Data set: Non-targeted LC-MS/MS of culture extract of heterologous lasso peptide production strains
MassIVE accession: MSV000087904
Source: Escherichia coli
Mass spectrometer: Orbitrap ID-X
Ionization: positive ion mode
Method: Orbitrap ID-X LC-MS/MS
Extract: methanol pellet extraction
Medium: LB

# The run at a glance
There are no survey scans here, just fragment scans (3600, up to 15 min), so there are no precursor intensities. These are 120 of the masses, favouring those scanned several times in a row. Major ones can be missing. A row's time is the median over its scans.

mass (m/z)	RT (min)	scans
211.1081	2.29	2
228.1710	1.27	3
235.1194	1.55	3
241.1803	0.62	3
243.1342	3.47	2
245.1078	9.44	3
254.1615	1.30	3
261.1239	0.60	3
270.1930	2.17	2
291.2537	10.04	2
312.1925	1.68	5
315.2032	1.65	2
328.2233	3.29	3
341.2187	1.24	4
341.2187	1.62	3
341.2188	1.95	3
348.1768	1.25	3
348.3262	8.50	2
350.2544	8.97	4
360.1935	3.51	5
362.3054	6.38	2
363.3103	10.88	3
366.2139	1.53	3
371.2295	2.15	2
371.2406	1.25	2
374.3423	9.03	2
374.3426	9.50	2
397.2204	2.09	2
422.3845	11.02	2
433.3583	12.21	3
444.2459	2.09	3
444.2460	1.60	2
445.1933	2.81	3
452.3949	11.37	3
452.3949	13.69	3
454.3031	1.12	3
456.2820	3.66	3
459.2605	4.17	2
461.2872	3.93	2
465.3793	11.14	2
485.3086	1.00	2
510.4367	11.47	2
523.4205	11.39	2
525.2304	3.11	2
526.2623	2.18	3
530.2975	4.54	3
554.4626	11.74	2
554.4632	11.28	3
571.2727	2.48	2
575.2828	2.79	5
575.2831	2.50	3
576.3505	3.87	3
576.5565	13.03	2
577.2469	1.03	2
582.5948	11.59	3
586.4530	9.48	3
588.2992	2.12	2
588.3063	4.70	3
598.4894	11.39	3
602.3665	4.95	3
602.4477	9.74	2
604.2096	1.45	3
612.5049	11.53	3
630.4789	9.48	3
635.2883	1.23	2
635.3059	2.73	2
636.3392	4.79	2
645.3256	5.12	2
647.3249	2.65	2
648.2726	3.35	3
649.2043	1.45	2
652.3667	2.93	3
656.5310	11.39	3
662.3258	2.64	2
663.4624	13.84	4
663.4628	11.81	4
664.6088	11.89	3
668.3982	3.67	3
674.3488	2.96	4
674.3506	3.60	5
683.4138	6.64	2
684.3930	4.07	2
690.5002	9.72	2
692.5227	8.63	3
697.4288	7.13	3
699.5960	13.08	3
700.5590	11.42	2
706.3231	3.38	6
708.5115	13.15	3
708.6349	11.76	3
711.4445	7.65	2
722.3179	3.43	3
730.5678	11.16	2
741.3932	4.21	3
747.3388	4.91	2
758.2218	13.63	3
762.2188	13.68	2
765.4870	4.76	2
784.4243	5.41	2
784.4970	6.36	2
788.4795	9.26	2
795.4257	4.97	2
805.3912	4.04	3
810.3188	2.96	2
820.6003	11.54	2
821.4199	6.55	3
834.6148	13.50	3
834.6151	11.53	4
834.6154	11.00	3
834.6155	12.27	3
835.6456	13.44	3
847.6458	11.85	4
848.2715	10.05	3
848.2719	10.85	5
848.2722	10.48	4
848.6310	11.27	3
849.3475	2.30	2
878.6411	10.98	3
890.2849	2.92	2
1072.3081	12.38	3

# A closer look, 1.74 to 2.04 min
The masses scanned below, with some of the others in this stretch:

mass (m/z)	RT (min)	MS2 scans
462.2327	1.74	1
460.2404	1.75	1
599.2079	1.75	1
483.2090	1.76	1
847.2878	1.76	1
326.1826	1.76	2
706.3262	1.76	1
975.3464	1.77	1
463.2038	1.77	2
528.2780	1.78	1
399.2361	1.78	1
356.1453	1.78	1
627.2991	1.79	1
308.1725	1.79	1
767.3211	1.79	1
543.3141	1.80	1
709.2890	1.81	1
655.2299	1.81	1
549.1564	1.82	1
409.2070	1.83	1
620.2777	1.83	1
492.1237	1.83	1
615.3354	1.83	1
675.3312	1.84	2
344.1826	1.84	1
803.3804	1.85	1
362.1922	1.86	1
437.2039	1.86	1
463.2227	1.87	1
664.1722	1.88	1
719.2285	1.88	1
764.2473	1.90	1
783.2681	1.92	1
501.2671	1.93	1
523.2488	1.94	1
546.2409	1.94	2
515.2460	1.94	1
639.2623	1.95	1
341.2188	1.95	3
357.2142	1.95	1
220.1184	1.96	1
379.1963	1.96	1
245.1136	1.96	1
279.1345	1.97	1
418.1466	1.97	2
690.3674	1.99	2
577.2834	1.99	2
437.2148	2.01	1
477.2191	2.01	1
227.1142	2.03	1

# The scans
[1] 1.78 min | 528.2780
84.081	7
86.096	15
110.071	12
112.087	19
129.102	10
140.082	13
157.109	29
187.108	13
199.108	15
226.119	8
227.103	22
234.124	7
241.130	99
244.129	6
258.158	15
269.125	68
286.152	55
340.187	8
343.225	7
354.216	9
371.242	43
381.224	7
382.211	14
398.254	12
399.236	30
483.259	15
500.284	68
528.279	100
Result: Ion formula probably C22H38N7O8+. (p = 0.53).
Assigned peaks:
- m/z 84.081 C5H10N+
- m/z 86.096 C5H12N+
- m/z 110.071 C5H8N3+
- m/z 112.087 C5H10N3+
- m/z 129.102 C6H13N2O+
- m/z 140.082 C6H10N3O+
- m/z 157.109 C6H13N4O+
- m/z 187.108 C8H15N2O3+
- m/z 199.108 C9H15N2O3+
- m/z 226.119 C10H16N3O3+
- m/z 234.124 C12H16N3O2+
- m/z 241.130 C10H17N4O3+
- m/z 244.129 C10H18N3O4+
- m/z 340.187 C16H26N3O5+
- m/z 500.284 C21H38N7O7+
- m/z 528.279 C22H38N7O8+ (precursor)

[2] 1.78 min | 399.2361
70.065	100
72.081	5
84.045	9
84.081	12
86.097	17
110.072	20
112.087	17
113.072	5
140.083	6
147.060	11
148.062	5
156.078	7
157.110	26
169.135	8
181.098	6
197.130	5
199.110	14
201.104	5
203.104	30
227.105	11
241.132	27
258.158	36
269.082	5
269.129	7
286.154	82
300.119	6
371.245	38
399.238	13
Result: Ion formula probably C17H31N6O5+. (p = 0.54).
Assigned peaks:
- m/z 70.065 C4H8N+
- m/z 72.081 C4H10N+
- m/z 84.045 C4H6NO+
- m/z 84.081 C5H10N+
- m/z 86.097 C5H12N+
- m/z 110.072 C5H8N3+
- m/z 112.087 C5H10N3+
- m/z 113.072 C5H9N2O+
- m/z 156.078 C6H10N3O2+
- m/z 181.098 C9H13N2O2+
- m/z 199.110 C12H13N3+•
- m/z 203.104 C9H11N6+
- m/z 241.132 C12H19NO4+•
- m/z 286.154 C16H20N3O2+
- m/z 399.238 C17H31N6O5+ (precursor)

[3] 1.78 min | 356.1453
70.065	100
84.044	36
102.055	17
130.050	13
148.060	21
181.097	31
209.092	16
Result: Likely formula C15H21N3O7 ([M+H]+, ion C15H22N3O7+). (p = 0.93).
Structure candidates, most likely first:
- O=C(O)CCC(NC(=O)C1CCCN1C(=O)C1CCC(=O)N1)C(=O)O as [M+H]+ (in silico) (18%)
- Glu-Pro-Glu, NC(CCC(=O)O)C(=O)N1CCCC1C(=O)NC(CCC(=O)O)C(=O)O as [M+H-H2O]+ (4%)
- none of these (78%)
Assigned peaks:
- m/z 70.065 C4H8N+
- m/z 84.044 C4H6NO+
- m/z 102.055 C4H8NO2+
- m/z 130.050 C5H8NO3+
- m/z 148.060 C5H10NO4+
- m/z 181.097 C9H13N2O2+
- m/z 209.092 C10H13N2O3+

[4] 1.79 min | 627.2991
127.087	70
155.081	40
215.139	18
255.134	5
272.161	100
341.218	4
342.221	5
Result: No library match. Ranked ion formulas (unconfirmed): C27H43N6O11+, score 0.13. Small ions: 155.081 C7H11N2O2+, 127.087 C6H11N2O+.

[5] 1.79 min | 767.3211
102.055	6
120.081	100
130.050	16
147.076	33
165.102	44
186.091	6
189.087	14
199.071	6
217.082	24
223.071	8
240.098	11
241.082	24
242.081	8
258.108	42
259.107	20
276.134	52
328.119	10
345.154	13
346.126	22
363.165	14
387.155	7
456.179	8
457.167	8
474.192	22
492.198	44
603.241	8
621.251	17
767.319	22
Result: Likely formula C32H46N8O14 ([M+H]+, ion C32H47N8O14+). (p = 0.96).
Structure candidates for C32H46N8O14 [M+H]+, most likely first:
- NC(=O)CCC(NC(=O)C(CCC(=O)O)NC(=O)C(CCC(=O)O)NC(=O)C(CO)NC(=O)C(CCC(N)=O)NC(=O)C(N)Cc1ccccc1)C(=O)O (48%)
- none of these (52%)
Assigned peaks:
- m/z 102.055 C4H8NO2+
- m/z 120.081 C8H10N+
- m/z 130.050 C5H8NO3+
- m/z 147.076 C5H11N2O3+
- m/z 165.102 C9H13N2O+
- m/z 186.091 C12H12NO+
- m/z 189.087 C7H13N2O4+
- m/z 199.071 C8H11N2O4+
- m/z 217.082 C8H13N2O5+
- m/z 223.071 C10H11N2O4+
- m/z 240.098 C10H14N3O4+
- m/z 241.082 C10H13N2O5+
- m/z 242.081 C14H12NO3+
- m/z 258.108 C10H16N3O5+
- m/z 259.107 C14H15N2O3+
- m/z 276.134 C14H18N3O3+
- m/z 346.126 C14H16N7O4+
- m/z 456.179 C11H30N5O14+
- m/z 474.192 C16H32N3O13+
- m/z 492.198 C23H30N3O9+
- m/z 621.251 C27H37N6O11+
- m/z 767.319 C32H47N8O14+ (precursor)

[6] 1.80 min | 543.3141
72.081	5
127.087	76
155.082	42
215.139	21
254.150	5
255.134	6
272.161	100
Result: Composition C24H43N6O8+; not identified further. (p = 0.99). Class: Polypeptides.
Assigned peaks:
- m/z 72.081 C4H10N+
- m/z 127.087 C6H11N2O+
- m/z 155.082 C7H11N2O2+
- m/z 215.139 C10H19N2O3+
- m/z 254.150 C12H20N3O3+
- m/z 272.161 C12H22N3O4+

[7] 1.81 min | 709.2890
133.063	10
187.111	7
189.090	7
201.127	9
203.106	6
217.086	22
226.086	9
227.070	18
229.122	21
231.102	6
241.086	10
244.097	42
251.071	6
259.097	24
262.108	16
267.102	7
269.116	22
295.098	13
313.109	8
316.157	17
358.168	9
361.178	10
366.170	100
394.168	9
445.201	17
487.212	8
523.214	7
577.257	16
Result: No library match. No formula scored well.

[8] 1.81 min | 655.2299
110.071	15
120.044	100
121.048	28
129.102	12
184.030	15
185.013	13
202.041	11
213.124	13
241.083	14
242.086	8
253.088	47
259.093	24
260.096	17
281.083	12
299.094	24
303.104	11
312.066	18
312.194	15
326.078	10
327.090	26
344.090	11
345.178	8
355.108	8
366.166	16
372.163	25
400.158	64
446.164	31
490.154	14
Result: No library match. No formula scored well. Small ions: 129.102 C6H13N2O+, 110.071 C5H8N3+.

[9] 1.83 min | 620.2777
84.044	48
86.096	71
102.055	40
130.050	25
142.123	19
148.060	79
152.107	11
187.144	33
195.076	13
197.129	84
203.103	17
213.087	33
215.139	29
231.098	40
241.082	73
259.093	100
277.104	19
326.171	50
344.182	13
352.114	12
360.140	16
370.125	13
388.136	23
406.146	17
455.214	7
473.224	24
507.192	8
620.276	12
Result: Likely formula C25H41N5O13 ([M+H]+, ion C25H42N5O13+). (p = 0.99). Class: Polypeptides.
Structure candidates for C25H41N5O13 [M+H]+, most likely first:
- CC(C)CC(N)C(=O)NC(C(=O)NC(CCC(=O)O)C(=O)NC(CCC(=O)O)C(=O)NC(CCC(=O)O)C(=O)O)C(C)O (in silico) (9%)
- CCC(C)C(N)C(=O)NC(C(=O)NC(CCC(=O)O)C(=O)NC(CCC(=O)O)C(=O)NC(CCC(=O)O)C(=O)O)C(C)O (in silico) (4%)
- none of these (87%)
Assigned peaks:
- m/z 84.044 C4H6NO+
- m/z 86.096 C5H12N+
- m/z 102.055 C4H8NO2+
- m/z 130.050 C5H8NO3+
- m/z 142.123 C8H16NO+
- m/z 148.060 C5H10NO4+
- m/z 152.107 C9H14NO+
- m/z 187.144 C9H19N2O2+
- m/z 195.076 C9H11N2O3+
- m/z 197.129 C10H17N2O2+
- m/z 203.103 C8H15N2O4+
- m/z 213.087 C9H13N2O4+
- m/z 215.139 C10H19N2O3+
- m/z 231.098 C9H15N2O5+
- m/z 241.082 C10H13N2O5+
- m/z 259.093 C10H15N2O6+
- m/z 277.104 C10H17N2O7+
- m/z 326.171 C15H24N3O5+
- m/z 344.182 C15H26N3O6+
- m/z 352.114 C15H18N3O7+
- m/z 360.140 C14H22N3O8+
- m/z 370.125 C15H20N3O8+
- m/z 388.136 C15H22N3O9+
- m/z 406.146 C15H24N3O10+
- m/z 507.192 C19H31N4O12+
- m/z 620.276 C25H42N5O13+ (precursor)

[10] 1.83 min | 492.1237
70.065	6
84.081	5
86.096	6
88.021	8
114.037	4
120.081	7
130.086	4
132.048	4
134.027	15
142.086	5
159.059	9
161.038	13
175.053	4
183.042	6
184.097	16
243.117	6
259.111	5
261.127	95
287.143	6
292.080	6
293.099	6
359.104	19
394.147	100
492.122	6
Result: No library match. No formula scored well. Mass differences fit H3PO4 to 394.147. Small ions: 120.081 C8H10N+, 86.096 C5H12N+, 70.065 C4H8N+.

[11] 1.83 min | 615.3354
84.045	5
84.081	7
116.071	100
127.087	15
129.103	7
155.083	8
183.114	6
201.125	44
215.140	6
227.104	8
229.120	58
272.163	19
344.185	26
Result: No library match. No formula scored well. Small ions: 127.087 C6H11N2O+, 116.071 C5H10NO2+, 84.081 C5H10N+, 84.045 C4H6NO+.

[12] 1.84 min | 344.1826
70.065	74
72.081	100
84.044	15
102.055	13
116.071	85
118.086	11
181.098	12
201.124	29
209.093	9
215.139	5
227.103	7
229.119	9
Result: Tentatively Glu-Val-Pro, CC(C)C(NC(=O)C(N)CCC(=O)O)C(=O)N1CCCC1C(=O)O or a related isomer (C15H25N3O6, [M+H]+). (p = 0.58).
Assigned peaks:
- m/z 70.065 C4H8N+
- m/z 72.081 C4H10N+
- m/z 84.044 C4H6NO+
- m/z 102.055 C4H8NO2+
- m/z 116.071 C5H10NO2+
- m/z 118.086 C5H12NO2+
- m/z 181.098 C9H13N2O2+
- m/z 201.124 C9H17N2O3+
- m/z 209.093 C10H13N2O3+
- m/z 215.139 C10H19N2O3+
- m/z 227.103 C10H15N2O4+
- m/z 229.119 C10H17N2O4+

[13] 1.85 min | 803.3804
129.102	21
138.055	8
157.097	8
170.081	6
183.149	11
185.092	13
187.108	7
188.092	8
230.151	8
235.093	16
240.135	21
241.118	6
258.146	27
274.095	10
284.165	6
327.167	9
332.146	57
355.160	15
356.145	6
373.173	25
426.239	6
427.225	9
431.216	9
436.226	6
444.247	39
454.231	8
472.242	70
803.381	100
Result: Ion formula probably C33H55N8O15+. (p = 0.56).
Structure candidates for C33H54N8O15 [M+H]+, most likely first:
- CC(C)C(NC(=O)C(CC(=O)O)NC(=O)C(CCC(=O)O)NC(=O)C(N)CCCCN)C(=O)N1CCCC1C(=O)NC(CO)C(=O)NC(CCC(=O)O)C(=O)O (in silico) (12%)
- none of these (88%)
Assigned peaks:
- m/z 129.102 C6H13N2O+
- m/z 138.055 C7H8NO2+
- m/z 157.097 C7H13N2O2+
- m/z 170.081 C8H12NO3+
- m/z 183.149 C10H19N2O+
- m/z 185.092 C8H13N2O3+
- m/z 187.108 C8H15N2O3+
- m/z 188.092 C8H14NO4+
- m/z 230.151 C10H20N3O3+
- m/z 240.135 C13H20O4+•
- m/z 241.118 C11H17N2O4+
- m/z 284.165 C18H22NO2+
- m/z 803.381 C33H55N8O15+ (precursor)

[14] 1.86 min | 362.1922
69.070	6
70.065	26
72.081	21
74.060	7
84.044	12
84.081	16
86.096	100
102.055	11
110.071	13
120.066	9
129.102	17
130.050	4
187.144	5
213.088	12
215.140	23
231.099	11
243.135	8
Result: Tentatively Ile-Glu-Thr, CCC(C)C(N)C(=O)NC(CCC(=O)O)C(=O)NC(C(=O)O)C(C)O or a related isomer (C15H27N3O7, [M+H]+). (p = 0.52). Class: Polypeptides.
Structure candidates for C15H27N3O7 [M+H]+, most likely first:
- Ile-Glu-Thr, CCC(C)C(N)C(=O)NC(CCC(=O)O)C(=O)NC(C(=O)O)C(C)O (42%)
- Leu-Glu-Thr, CC(C)CC(N)C(=O)NC(CCC(=O)O)C(=O)NC(C(=O)O)C(C)O (7%)
- none of these (51%)
Assigned peaks:
- m/z 69.070 C5H9+
- m/z 70.065 C4H8N+
- m/z 72.081 C4H10N+
- m/z 74.060 C3H8NO+
- m/z 84.044 C4H6NO+
- m/z 84.081 C5H10N+
- m/z 86.096 C5H12N+
- m/z 102.055 C4H8NO2+
- m/z 110.071 C5H8N3+
- m/z 120.066 C4H10NO3+
- m/z 129.102 C6H13N2O+
- m/z 130.050 C5H8NO3+
- m/z 187.144 C9H19N2O2+
- m/z 213.088 C9H13N2O4+
- m/z 215.140 C10H19N2O3+

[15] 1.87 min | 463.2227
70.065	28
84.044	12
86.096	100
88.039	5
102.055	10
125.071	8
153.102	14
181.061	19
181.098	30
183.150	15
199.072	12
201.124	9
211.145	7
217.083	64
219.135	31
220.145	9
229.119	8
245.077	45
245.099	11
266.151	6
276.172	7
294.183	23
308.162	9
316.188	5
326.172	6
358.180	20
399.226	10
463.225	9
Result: Likely formula C19H34N4O7S ([M+H]+, ion C19H35N4O7S+). This scan alone may not settle the call. (p = 0.92).
Structure candidates for C19H34N4O7S [M+H]+, most likely first:
- CCC(C)C(NC(=O)C1CCCN1C(=O)C(N)CCS(C)=O)C(=O)NC(CO)C(=O)O (in silico) (15%)
- none of these (85%)
Assigned peaks:
- m/z 70.065 C4H8N+
- m/z 84.044 C4H6NO+
- m/z 86.096 C5H12N+
- m/z 88.039 C3H6NO2+
- m/z 102.055 C4H8NO2+
- m/z 125.071 C6H9N2O+
- m/z 153.102 C8H13N2O+
- m/z 181.061 C8H9N2O3+
- m/z 181.098 C9H13N2O2+
- m/z 183.150 C10H19N2O+
- m/z 199.072 C8H11N2O4+
- m/z 201.124 C9H17N2O3+
- m/z 211.145 C11H19N2O2+
- m/z 217.083 C8H13N2O5+
- m/z 219.135 C9H19N2O4+
- m/z 220.145 C12H18N3O+
- m/z 229.119 C10H17N2O4+
- m/z 245.077 C9H13N2O6+
- m/z 245.099 C15H17OS+
- m/z 358.180 C16H28N3O4S+
- m/z 463.225 C19H35N4O7S+ (precursor)

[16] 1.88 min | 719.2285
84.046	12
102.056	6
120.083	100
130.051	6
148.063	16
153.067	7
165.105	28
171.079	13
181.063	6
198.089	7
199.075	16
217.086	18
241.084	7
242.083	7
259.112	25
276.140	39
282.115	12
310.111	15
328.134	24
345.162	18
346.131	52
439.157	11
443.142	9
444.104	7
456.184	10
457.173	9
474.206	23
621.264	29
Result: Composition C27H40N6O15P+; not identified further. (p = 0.99).
Assigned peaks:
- m/z 153.067 C5H14O3P+
- m/z 259.112 C19H15O+

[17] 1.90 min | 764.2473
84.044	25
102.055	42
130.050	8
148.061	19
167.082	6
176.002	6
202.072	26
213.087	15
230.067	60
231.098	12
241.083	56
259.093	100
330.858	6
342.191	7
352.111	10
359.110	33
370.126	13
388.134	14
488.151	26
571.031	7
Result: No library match. No formula scored well. Small ions: 130.050 C5H8NO3+, 102.055 C4H8NO2+, 84.044 C4H6NO+.

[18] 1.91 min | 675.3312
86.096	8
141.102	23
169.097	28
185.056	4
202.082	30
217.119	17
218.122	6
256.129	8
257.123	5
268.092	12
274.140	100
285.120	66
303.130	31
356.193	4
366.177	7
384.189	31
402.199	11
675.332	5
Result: Likely formula C27H46N8O12 ([M+H]+, ion C27H47N8O12+). (p = 0.85).
Assigned peaks:
- m/z 86.096 C5H12N+
- m/z 141.102 C7H13N2O+
- m/z 169.097 C8H13N2O2+
- m/z 185.056 C7H9N2O4+
- m/z 202.082 C7H12N3O4+
- m/z 217.119 C9H17N2O4+
- m/z 256.129 C11H18N3O4+
- m/z 268.092 C11H14N3O5+
- m/z 402.199 C16H28N5O7+
- m/z 675.332 C27H47N8O12+ (precursor)

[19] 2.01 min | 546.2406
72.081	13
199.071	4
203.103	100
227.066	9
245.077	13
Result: Composition C22H36N5O11+; not identified further. (p = 0.98).
Assigned peaks:
- m/z 72.081 C4H10N+
- m/z 199.071 C8H11N2O4+
- m/z 203.103 C8H15N2O4+
- m/z 227.066 C9H11N2O5+
- m/z 245.077 C9H13N2O6+

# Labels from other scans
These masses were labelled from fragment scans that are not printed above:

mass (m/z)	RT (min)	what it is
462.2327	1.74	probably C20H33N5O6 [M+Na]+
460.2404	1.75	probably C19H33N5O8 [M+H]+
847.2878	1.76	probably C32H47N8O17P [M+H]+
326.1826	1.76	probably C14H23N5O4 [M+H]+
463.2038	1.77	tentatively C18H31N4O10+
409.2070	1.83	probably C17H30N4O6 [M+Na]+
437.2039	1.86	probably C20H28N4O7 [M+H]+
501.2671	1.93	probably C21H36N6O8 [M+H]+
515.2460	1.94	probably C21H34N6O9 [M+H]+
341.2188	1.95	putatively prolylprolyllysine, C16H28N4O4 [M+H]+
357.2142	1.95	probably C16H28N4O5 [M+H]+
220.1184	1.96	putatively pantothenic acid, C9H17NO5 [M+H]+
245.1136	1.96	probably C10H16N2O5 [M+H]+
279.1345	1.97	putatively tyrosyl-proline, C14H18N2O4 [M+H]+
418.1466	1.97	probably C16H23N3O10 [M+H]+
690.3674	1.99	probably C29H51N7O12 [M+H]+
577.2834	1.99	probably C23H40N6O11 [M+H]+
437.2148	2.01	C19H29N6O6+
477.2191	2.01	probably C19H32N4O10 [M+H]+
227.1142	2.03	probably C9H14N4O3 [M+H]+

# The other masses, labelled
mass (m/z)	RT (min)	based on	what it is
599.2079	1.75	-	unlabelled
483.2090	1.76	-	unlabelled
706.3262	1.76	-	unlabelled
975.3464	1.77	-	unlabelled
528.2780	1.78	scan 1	tentatively C22H38N7O8+
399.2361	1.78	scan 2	tentatively C17H31N6O5+
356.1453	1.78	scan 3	probably C15H21N3O7 [M+H]+
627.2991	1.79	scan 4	unlabelled
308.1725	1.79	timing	probably [M+H-H2O]+ of the molecule that gives 326.1826 (C14H23N5O4)
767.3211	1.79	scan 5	probably C32H46N8O14 [M+H]+
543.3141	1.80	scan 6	C24H43N6O8+
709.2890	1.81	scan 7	unlabelled
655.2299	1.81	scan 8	unlabelled
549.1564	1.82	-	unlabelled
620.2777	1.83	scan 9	probably C25H41N5O13 [M+H]+
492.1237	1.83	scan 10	unlabelled
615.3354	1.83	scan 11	unlabelled
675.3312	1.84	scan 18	probably C27H46N8O12 [M+H]+
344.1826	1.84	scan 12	tentatively Glu-Val-Pro or an isomer, C15H25N3O6 [M+H]+
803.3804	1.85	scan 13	tentatively C33H55N8O15+
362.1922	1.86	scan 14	tentatively Ile-Glu-Thr or an isomer, C15H27N3O7 [M+H]+
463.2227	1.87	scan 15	probably C19H34N4O7S [M+H]+
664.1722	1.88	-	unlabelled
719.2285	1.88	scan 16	C27H40N6O15P+
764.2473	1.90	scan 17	unlabelled
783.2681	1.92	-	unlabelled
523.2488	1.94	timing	probably [M+Na]+ of the molecule that gives 501.2671 (C21H36N6O8)
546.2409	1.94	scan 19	C22H36N5O11+
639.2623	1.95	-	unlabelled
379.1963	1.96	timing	probably [M+Na]+ of the molecule that gives 357.2142 (C16H28N4O5)

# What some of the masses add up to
- At 1.76 min, 2 masses probably come from one molecule, C14H23N5O4: 326.1826 [M+H]+ and 308.1725 [M+H-H2O]+.
- At 1.93 min, 2 masses probably come from one molecule, C21H36N6O8: 501.2671 [M+H]+ and 523.2488 [M+Na]+.
- At 1.95 min, 2 masses probably come from one molecule, C16H28N4O5: 357.2142 [M+H]+ and 379.1963 [M+Na]+.